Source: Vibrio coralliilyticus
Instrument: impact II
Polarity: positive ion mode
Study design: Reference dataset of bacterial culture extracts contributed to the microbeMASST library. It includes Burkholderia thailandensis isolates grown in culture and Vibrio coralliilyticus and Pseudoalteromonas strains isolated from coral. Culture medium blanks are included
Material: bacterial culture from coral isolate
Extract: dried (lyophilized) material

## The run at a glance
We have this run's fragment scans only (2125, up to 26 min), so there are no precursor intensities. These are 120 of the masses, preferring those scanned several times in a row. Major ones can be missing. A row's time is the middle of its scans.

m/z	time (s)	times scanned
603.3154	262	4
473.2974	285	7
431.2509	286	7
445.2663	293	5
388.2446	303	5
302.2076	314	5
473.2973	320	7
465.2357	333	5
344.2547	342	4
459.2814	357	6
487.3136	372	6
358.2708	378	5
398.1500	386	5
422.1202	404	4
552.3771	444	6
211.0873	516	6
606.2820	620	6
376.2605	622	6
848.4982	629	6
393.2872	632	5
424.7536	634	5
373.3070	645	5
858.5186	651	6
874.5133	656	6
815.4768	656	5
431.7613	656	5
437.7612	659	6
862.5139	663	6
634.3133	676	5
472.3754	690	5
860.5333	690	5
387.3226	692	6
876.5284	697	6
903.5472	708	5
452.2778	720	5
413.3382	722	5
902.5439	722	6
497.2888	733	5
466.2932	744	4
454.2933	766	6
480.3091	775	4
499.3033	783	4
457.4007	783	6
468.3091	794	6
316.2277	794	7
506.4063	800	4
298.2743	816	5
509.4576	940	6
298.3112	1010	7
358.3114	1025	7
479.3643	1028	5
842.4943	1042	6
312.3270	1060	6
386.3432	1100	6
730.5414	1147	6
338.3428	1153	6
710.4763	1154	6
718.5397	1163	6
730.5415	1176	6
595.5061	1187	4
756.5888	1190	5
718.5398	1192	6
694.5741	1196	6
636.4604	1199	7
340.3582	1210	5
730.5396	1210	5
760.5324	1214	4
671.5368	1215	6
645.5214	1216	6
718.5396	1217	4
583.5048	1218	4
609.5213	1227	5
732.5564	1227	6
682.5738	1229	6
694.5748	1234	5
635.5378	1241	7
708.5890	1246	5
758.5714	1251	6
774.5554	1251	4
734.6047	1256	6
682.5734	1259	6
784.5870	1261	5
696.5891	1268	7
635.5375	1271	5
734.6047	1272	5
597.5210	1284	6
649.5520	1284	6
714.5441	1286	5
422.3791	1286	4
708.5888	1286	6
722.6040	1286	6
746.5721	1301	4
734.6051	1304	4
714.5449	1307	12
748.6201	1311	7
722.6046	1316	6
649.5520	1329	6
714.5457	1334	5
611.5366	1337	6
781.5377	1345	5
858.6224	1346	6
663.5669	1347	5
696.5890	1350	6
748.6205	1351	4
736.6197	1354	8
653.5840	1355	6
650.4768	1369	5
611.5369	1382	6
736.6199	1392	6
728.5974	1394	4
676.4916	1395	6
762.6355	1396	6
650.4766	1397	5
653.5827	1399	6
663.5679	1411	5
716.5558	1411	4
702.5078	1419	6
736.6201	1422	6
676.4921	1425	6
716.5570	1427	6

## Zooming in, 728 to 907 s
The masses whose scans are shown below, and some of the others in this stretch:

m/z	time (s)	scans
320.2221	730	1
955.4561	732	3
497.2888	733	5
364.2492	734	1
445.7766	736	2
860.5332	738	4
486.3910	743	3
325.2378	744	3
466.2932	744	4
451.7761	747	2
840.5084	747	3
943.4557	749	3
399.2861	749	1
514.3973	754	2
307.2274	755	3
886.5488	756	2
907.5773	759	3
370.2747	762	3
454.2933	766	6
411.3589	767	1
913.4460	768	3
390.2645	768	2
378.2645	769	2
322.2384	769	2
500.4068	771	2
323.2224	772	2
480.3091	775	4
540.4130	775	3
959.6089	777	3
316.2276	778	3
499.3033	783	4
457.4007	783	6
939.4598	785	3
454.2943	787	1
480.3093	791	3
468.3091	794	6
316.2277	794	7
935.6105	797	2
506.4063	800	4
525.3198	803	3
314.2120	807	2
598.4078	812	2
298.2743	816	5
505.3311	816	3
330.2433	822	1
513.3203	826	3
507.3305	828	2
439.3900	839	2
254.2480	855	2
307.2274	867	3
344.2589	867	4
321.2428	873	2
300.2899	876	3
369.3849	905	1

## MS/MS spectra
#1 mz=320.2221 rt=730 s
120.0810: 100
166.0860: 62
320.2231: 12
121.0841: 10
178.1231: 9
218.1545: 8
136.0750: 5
Likely formula C19H29NO3 ([M+H]+, ion C19H30NO3+). Class: Carboxylic acids and derivatives.
Assigned peaks:
120.0810 C8H10N+
136.0750 C8H10NO+ loss of C11H20O2
166.0860 C9H12NO2+ loss of C10H18O
178.1231 C11H16NO+ loss of C8H14O2
218.1545 C14H20NO+ loss of C5H10O2
320.2231 C19H30NO3+ (precursor)

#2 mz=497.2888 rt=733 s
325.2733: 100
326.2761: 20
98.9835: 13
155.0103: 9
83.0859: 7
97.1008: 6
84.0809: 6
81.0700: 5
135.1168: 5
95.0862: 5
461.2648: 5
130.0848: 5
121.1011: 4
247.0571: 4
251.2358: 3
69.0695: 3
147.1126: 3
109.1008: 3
Likely formula C23H45O9P ([M+H]+, ion C23H46O9P+). Class: Glycerophospholipids.
Assigned peaks:
81.0700 C6H9+
83.0859 C6H11+
95.0862 C7H11+
97.1008 C7H13+
98.9835 H4O4P+
135.1168 C10H15+
155.0103 C3H8O5P+
325.2733 C20H37O3+ loss of C3H9O6P
461.2648 C23H42O7P+ loss of 2 H2O

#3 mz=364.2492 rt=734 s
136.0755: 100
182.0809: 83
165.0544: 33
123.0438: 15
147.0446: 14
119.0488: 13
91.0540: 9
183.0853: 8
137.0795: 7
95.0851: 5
[M+H]+ of N-Dodecanoyl-L-Tyrosine (C21H33NO4); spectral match. C(CCCCCC)CCCCC(=O)NC(Cc1ccc(O)cc1)C(=O)O The spectrum does not place double bonds or branches. (Organic acids and derivatives > Carboxylic acids and derivatives).
Assigned peaks:
91.0540 C7H7+
95.0851 C7H11+
119.0488 C8H7O+
123.0438 C7H7O2+
136.0755 C8H10NO+
147.0446 C9H7O2+
165.0544 C9H9O3+ loss of C12H25NO
182.0809 C9H12NO3+ loss of C12H22O

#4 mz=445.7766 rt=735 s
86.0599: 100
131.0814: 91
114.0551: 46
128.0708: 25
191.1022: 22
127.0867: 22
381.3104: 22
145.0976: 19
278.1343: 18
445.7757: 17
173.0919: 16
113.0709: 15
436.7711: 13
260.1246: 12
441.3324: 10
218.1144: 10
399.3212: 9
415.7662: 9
Low-mass fragments fit 173.0919 C7H13N2O3+, 145.0976 C6H13N2O2+, 131.0814 C5H11N2O2+, 128.0708 C6H10NO2+, 127.0867 C6H11N2O+, 114.0551 C5H8NO2+, 113.0709 C5H9N2O+, 86.0599 C4H8NO+.

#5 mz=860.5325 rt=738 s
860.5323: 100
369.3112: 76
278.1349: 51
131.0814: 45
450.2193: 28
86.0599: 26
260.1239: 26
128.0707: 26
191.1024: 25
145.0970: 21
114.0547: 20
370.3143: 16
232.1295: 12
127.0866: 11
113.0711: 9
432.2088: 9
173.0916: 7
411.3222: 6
Likely formula C40H73N7O13 ([M+H]+, ion C40H74N7O13+).
Assigned peaks:
86.0599 C4H8NO+
113.0711 C5H9N2O+
114.0547 C5H8NO2+
127.0866 C6H11N2O+
128.0707 C6H10NO2+
131.0814 C5H11N2O2+
145.0970 C6H13N2O2+
173.0916 C7H13N2O3+
191.1024 C7H15N2O4+
260.1239 C10H18N3O5+
369.3112 C21H41N2O3+
860.5323 C40H74N7O13+ (precursor)
Ranked candidates for C40H73N7O13 [M+H]+:
CCCCCCCCCCCCCCCC(=O)NC(CCCN(O)C(C)=O)C(=O)NC(CCCN(O)C(C)=O)C(=O)NC(CO)C(=O)NC(CCCN(O)C(C)=O)C(=O)O (in silico), p=0.20
none of these, p=0.80

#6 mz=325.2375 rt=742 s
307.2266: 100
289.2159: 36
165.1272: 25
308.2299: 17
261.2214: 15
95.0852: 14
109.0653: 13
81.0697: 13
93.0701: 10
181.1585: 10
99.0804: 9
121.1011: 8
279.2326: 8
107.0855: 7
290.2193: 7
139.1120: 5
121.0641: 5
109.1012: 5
Likely formula C19H32O4 ([M+H]+, ion C19H33O4+).
Assigned peaks:
81.0697 C6H9+
93.0701 C7H9+
95.0852 C7H11+
99.0804 C6H11O+
107.0855 C8H11+
109.0653 C7H9O+
109.1012 C8H13+
121.0641 C8H9O+
121.1011 C9H13+
139.1120 C9H15O+ loss of C10H18O3
165.1272 C11H17O+ loss of C8H16O3
181.1585 C12H21O+ loss of C7H12O3
261.2214 C18H29O+ loss of CH2O2 + H2O
279.2326 C18H31O2+ loss of CH2O2
289.2159 C19H29O2+ loss of 2 H2O
307.2266 C19H31O3+ loss of H2O

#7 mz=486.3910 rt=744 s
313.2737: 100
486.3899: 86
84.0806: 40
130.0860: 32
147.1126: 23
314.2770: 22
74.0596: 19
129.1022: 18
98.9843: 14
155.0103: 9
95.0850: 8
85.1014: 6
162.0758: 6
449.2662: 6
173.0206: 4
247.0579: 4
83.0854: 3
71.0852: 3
Likely formula C26H51N3O5 ([M+H]+, ion C26H52N3O5+). Class: Carboxylic acids and derivatives.
Assigned peaks:
74.0596 C3H8NO+
84.0806 C5H10N+
85.1014 C6H13+
95.0850 C7H11+
129.1022 C6H13N2O+
130.0860 C6H12NO2+
147.1126 C6H15N2O2+
162.0758 C6H12NO4+
313.2737 C19H37O3+ loss of C7H15N3O2
486.3899 C26H52N3O5+ (precursor)
Ranked candidates for C26H51N3O5 [M+H]+:
CCCCCCCCCCCCCCCC(=O)NC(CCCCN)C(=O)NC(C(=O)O)C(C)O, p=0.17
CCCCCCCCCCCCCCCC(=O)NC(C(=O)NC(CCCCN)C(=O)O)C(C)O (in silico), p=0.07
CCCCCCCCCCCCCCCC(=O)OC(C)C(N)C(=O)NC(CCCCN)C(=O)O (in silico), p=0.05
none of these, p=0.71

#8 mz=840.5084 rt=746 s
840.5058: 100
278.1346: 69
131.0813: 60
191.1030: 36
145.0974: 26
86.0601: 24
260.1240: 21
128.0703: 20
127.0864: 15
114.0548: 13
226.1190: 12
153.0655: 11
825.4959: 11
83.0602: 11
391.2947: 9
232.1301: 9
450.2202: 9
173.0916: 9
Low-mass fragments fit 173.0916 C7H13N2O3+, 153.0655 C7H9N2O2+, 145.0974 C6H13N2O2+, 131.0813 C5H11N2O2+, 128.0703 C6H10NO2+, 127.0864 C6H11N2O+, 114.0548 C5H8NO2+, 86.0601 C4H8NO+, 83.0602 C4H7N2+.

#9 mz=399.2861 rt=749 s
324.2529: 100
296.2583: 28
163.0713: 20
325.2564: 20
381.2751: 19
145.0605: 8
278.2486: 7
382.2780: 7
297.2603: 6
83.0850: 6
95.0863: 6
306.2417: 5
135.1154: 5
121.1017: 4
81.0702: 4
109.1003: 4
Likely formula C21H38N2O5 ([M+H]+, ion C21H39N2O5+). Class: Carboxylic acids and derivatives.
Assigned peaks:
81.0702 C6H9+
83.0850 C6H11+
95.0863 C7H11+
121.1017 C9H13+
145.0605 C5H9N2O3+
163.0713 C5H11N2O4+
278.2486 C18H32NO+ loss of C3H7NO4
296.2583 C18H34NO2+ loss of C3H5NO3
306.2417 C19H32NO2+ loss of C2H7NO3
324.2529 C19H34NO3+ loss of C2H5NO2
381.2751 C21H37N2O4+ loss of H2O

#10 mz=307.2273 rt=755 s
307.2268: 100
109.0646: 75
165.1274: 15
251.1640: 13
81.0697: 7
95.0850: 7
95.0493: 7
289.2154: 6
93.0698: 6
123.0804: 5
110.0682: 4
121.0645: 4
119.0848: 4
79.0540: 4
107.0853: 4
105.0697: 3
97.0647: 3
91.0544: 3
Likely formula C19H30O3 ([M+H]+, ion C19H31O3+).
Assigned peaks:
79.0540 C6H7+
81.0697 C6H9+
93.0698 C7H9+
95.0493 C6H7O+
95.0850 C7H11+
105.0697 C8H9+
107.0853 C8H11+
109.0646 C7H9O+ loss of C12H22O2
119.0848 C9H11+ loss of C10H20O3
121.0645 C8H9O+ loss of C11H22O2
123.0804 C8H11O+ loss of C11H20O2
165.1274 C11H17O+ loss of C8H14O2
251.1640 C15H23O3+ loss of C4H8
289.2154 C19H29O2+ loss of H2O
307.2268 C19H31O3+ (precursor)
Ranked candidates for C19H30O3 [M+H]+:
9-(3-methyl-5-pentylfuran-2-yl)non-8-enoic acid, CCCCCc1cc(C)c(C=CCCCCCCC(=O)O)o1, p=0.20
none of these, p=0.80

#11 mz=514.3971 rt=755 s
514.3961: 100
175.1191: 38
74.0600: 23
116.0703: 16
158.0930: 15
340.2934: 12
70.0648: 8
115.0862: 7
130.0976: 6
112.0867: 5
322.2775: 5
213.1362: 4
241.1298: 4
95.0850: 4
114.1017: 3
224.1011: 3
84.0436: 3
Likely formula C26H51N5O5 ([M+H]+, ion C26H52N5O5+).
Assigned peaks:
70.0648 C4H8N+
74.0600 C3H8NO+
84.0436 C4H6NO+
95.0850 C7H11+
112.0867 C5H10N3+
114.1017 C5H12N3+
115.0862 C5H11N2O+
116.0703 C5H10NO2+
130.0976 C5H12N3O+
158.0930 C6H12N3O2+
175.1191 C6H15N4O2+
241.1298 C10H17N4O3+
514.3961 C26H52N5O5+ (precursor)
Ranked candidates for C26H51N5O5 [M+H]+:
CCCCCCCCCCCCCCCC(=O)NC(CCCNC(=N)N)C(=O)NC(C(=O)O)C(C)O (in silico), p=0.11
CCCCCCCCCCCCCCCC(=O)NC(C(=O)NC(CCCNC(=N)N)C(=O)O)C(C)O (in silico), p=0.08
none of these, p=0.81

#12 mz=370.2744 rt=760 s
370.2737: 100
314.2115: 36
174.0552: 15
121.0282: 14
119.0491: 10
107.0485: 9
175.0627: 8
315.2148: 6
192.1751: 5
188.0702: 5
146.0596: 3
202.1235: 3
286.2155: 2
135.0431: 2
Ion formula C24H36NO2+; adduct and structure open.
Assigned peaks:
107.0485 C7H7O+
119.0491 C8H7O+
121.0282 C7H5O2+
135.0431 C8H7O2+
146.0596 C9H8NO+
174.0552 C10H8NO2+ loss of C14H28
175.0627 C10H9NO2+•
188.0702 C11H10NO2+ loss of C13H26
192.1751 C13H22N+ loss of C11H14O2
286.2155 C19H28NO+ loss of C5H8O
314.2115 C20H28NO2+ loss of C4H8
370.2737 C24H36NO2+ (precursor)

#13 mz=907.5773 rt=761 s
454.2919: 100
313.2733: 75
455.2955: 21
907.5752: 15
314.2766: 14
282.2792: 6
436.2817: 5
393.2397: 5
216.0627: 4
Ion formula C42H89N2O14P2+; adduct and structure open. Class: Glycerophospholipids.
Assigned peaks:
216.0627 C5H15NO6P+
282.2792 C18H36NO+
313.2733 C19H37O3+
393.2397 C19H38O6P+
436.2817 C21H43NO6P+
454.2919 C21H45NO7P+
907.5752 C42H89N2O14P2+ (precursor)

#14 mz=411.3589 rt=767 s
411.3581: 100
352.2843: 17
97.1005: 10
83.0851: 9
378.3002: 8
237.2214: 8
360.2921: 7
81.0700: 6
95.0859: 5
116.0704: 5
Tentative composition C24H47N2O3+.
Assigned peaks:
81.0700 C6H9+
83.0851 C6H11+
95.0859 C7H11+
97.1005 C7H13+
116.0704 C5H10NO2+
237.2214 C16H29O+ loss of C8H18N2O2
352.2843 C21H38NO3+ loss of C3H9N
411.3581 C24H47N2O3+ (precursor)

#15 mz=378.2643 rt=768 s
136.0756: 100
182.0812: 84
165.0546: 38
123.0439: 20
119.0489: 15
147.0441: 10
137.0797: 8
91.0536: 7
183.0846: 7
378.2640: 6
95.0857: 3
C22H35NO4, seen as [M+H]+. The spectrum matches Tyr-C13:0, CCCCCCCCCCCCC(=O)NC(Cc1ccc(O)cc1)C(=O)O (MSI level 2). The spectrum does not place double bonds or branches. (Carboxylic acids and derivatives).
Assigned peaks:
91.0536 C7H7+
95.0857 C7H11+
119.0489 C8H7O+
123.0439 C7H7O2+
136.0756 C8H10NO+
147.0441 C9H7O2+
165.0546 C9H9O3+
182.0812 C9H12NO3+ loss of C13H24O
378.2640 C22H36NO4+ (precursor)

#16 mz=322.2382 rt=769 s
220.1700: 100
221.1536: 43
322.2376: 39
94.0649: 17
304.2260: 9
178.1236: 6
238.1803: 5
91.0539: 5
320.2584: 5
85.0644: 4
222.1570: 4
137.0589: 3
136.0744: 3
Ion formula C19H32NO3+; adduct and structure open.
Assigned peaks:
91.0539 C7H7+
94.0649 C6H8N+
220.1700 C14H22NO+ loss of C5H10O2
221.1536 C14H21O2+ loss of C5H11NO
238.1803 C14H24NO2+ loss of C5H8O
304.2260 C19H30NO2+ loss of H2O
322.2376 C19H32NO3+ (precursor)

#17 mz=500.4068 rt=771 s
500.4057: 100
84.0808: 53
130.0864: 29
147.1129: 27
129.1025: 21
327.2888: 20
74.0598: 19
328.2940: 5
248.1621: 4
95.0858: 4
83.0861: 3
Likely formula C27H53N3O5 ([M+H]+, ion C27H54N3O5+).
Assigned peaks:
74.0598 C3H8NO+
83.0861 C6H11+
84.0808 C5H10N+
95.0858 C7H11+
129.1025 C6H13N2O+
130.0864 C6H12NO2+
147.1129 C6H15N2O2+
327.2888 C20H39O3+ loss of C7H15N3O2
500.4057 C27H54N3O5+ (precursor)
Ranked candidates for C27H53N3O5 [M+H]+:
CCCCCCCCCCCCCCCCC(=O)NC(C(=O)NC(CCCCN)C(=O)O)C(C)O (in silico), p=0.11
CCCCCCCCCCCCCCCCC(=O)NC(CCCCN)C(=O)NC(C(=O)O)C(C)O (in silico), p=0.03
none of these, p=0.86

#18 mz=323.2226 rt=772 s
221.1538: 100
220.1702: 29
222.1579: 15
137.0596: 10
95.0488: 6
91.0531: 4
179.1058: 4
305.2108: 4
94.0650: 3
Tentative composition C19H31O4+.
Assigned peaks:
95.0488 C6H7O+
137.0596 C8H9O2+ loss of C11H22O2
221.1538 C14H21O2+ loss of C5H10O2

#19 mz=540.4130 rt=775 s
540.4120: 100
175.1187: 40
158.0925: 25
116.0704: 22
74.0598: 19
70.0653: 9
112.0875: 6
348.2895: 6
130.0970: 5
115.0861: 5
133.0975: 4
Likely formula C28H53N5O5 ([M+H]+, ion C28H54N5O5+).
Assigned peaks:
70.0653 C4H8N+
74.0598 C3H8NO+
112.0875 C5H10N3+
115.0861 C5H11N2O+
116.0704 C5H10NO2+
130.0970 C5H12N3O+
133.0975 C5H13N2O2+
158.0925 C6H12N3O2+
175.1187 C6H15N4O2+
348.2895 C22H38NO2+ loss of C6H16N4O3
540.4120 C28H54N5O5+ (precursor)
Ranked candidates for C28H53N5O5 [M+H]+:
CCCCCCCCC=CCCCCCCCC(=O)NC(C(=O)NC(CCCNC(=N)N)C(=O)O)C(C)O (in silico), p=0.15
CCCCCCCCC=CCCCCCCCC(=O)OC(C)C(N)C(=O)NC(CCCN=C(N)N)C(=O)O (in silico), p=0.03
CCCCCCCCC=CCCCCCCCC(=O)NC(CCCNC(=N)N)C(=O)NC(C(=O)O)C(C)O (in silico), p=0.03
none of these, p=0.79

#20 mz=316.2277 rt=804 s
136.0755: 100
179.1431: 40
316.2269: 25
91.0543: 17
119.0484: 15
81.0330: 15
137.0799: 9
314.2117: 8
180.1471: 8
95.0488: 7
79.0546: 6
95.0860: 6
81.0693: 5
Ion formula C20H30NO2+; adduct and structure open.
Assigned peaks:
79.0546 C6H7+
81.0330 C5H5O+
81.0693 C6H9+
91.0543 C7H7+
95.0488 C6H7O+
95.0860 C7H11+
119.0484 C8H7O+ loss of C12H23NO
136.0755 C8H10NO+ loss of C12H20O
179.1431 C12H19O+ loss of C8H11NO
316.2269 C20H30NO2+ (precursor)

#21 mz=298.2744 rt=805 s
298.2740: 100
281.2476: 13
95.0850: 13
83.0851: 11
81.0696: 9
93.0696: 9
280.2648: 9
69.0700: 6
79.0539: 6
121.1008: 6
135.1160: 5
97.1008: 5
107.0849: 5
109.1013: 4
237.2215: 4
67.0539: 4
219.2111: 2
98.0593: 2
Ion formula C18H36NO2+; adduct and structure open. Class: Organonitrogen compounds.
Assigned peaks:
67.0539 C5H7+
69.0700 C5H9+
79.0539 C6H7+
81.0696 C6H9+
83.0851 C6H11+
93.0696 C7H9+
95.0850 C7H11+
97.1008 C7H13+
98.0593 C5H8NO+
107.0849 C8H11+
109.1013 C8H13+ loss of C10H23NO2
121.1008 C9H13+
135.1160 C10H15+
219.2111 C16H27+
237.2215 C16H29O+ loss of C2H7NO
281.2476 C18H33O2+ loss of NH3
298.2740 C18H36NO2+ (precursor)

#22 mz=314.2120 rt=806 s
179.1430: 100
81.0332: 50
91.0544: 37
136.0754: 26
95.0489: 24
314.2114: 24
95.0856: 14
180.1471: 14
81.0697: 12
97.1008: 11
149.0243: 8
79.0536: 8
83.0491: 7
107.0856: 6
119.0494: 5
Ion formula C20H28NO2+; adduct and structure open.
Assigned peaks:
79.0536 C6H7+
81.0332 C5H5O+
81.0697 C6H9+
83.0491 C5H7O+
91.0544 C7H7+
95.0489 C6H7O+
95.0856 C7H11+
97.1008 C7H13+
107.0856 C8H11+
119.0494 C8H7O+ loss of C12H21NO
136.0754 C8H10NO+ loss of C12H18O
179.1430 C12H19O+ loss of C8H9NO
314.2114 C20H28NO2+ (precursor)

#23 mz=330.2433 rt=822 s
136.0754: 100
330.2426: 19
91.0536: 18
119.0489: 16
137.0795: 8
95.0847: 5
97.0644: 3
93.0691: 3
Tentative composition C21H32NO2+.
Assigned peaks:
91.0536 C7H7+
95.0847 C7H11+
119.0489 C8H7O+
136.0754 C8H10NO+ loss of C13H22O
330.2426 C21H32NO2+ (precursor)

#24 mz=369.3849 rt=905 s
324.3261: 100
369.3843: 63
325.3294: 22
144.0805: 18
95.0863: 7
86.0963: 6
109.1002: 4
Likely Stearamidopropyl dimethylamine, CCCCCCCCCCCCCCCCCC(=O)NCCCN(C)C or a close isomer (C23H48N2O, [M+H]+). Class: Fatty Acyls.
Assigned peaks:
86.0963 C5H12N+
95.0863 C7H11+
109.1002 C8H13+
324.3261 C21H42NO+ loss of C2H7N
369.3843 C23H49N2O+ (precursor)

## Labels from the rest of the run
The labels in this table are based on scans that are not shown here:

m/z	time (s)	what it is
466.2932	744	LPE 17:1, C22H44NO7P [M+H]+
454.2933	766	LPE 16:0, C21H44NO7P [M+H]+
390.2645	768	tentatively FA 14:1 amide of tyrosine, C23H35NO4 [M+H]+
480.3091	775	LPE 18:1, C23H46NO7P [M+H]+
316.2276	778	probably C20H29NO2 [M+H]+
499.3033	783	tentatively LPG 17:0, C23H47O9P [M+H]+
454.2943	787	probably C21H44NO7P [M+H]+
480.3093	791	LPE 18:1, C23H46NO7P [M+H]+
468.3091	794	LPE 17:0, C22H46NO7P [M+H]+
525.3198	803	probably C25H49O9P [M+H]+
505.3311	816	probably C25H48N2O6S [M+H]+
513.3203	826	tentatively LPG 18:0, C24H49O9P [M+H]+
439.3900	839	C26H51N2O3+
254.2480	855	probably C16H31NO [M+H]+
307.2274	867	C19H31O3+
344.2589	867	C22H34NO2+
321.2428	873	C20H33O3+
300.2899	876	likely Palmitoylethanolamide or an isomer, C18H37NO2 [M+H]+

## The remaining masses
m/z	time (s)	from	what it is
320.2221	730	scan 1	probably C19H29NO3 [M+H]+
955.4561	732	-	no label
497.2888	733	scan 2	probably C23H45O9P [M+H]+
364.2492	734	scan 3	putatively N-Dodecanoyl-L-Tyrosine or an isomer, C21H33NO4 [M+H]+
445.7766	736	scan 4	no label
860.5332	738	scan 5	probably C40H73N7O13 [M+H]+
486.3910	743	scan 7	probably C26H51N3O5 [M+H]+
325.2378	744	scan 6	probably C19H32O4 [M+H]+
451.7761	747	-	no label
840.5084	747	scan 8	no label
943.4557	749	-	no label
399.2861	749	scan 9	probably C21H38N2O5 [M+H]+
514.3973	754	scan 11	probably C26H51N5O5 [M+H]+
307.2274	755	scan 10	probably C19H30O3 [M+H]+
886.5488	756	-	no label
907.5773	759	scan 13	C42H89N2O14P2+
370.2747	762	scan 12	C24H36NO2+
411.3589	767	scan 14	tentatively C24H47N2O3+
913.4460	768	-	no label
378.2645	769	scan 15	putatively Tyr-C13:0 or an isomer, C22H35NO4 [M+H]+
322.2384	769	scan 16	C19H32NO3+
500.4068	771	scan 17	probably C27H53N3O5 [M+H]+
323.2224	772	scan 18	tentatively C19H31O4+
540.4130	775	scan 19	probably C28H53N5O5 [M+H]+
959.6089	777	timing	probably [2M+H]+ of the molecule that gives 480.3091 (LPE 18:1)
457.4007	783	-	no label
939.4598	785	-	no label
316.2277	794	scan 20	C20H30NO2+
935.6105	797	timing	probably [2M+H]+ of the molecule that gives 468.3091 (LPE 17:0)
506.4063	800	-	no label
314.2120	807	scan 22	C20H28NO2+
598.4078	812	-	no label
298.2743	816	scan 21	C18H36NO2+
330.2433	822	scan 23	tentatively C21H32NO2+
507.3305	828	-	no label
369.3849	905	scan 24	likely Stearamidopropyl dimethylamine or an isomer, C23H48N2O [M+H]+, usually a lab contaminant

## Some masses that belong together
- At 775 s, 2 masses probably come from one molecule, LPE 18:1 (C23H46NO7P): 480.3091 [M+H]+ and 959.6089 [2M+H]+.
- At 794 s, 2 masses probably come from one molecule, LPE 17:0 (C22H46NO7P): 468.3091 [M+H]+ and 935.6105 [2M+H]+.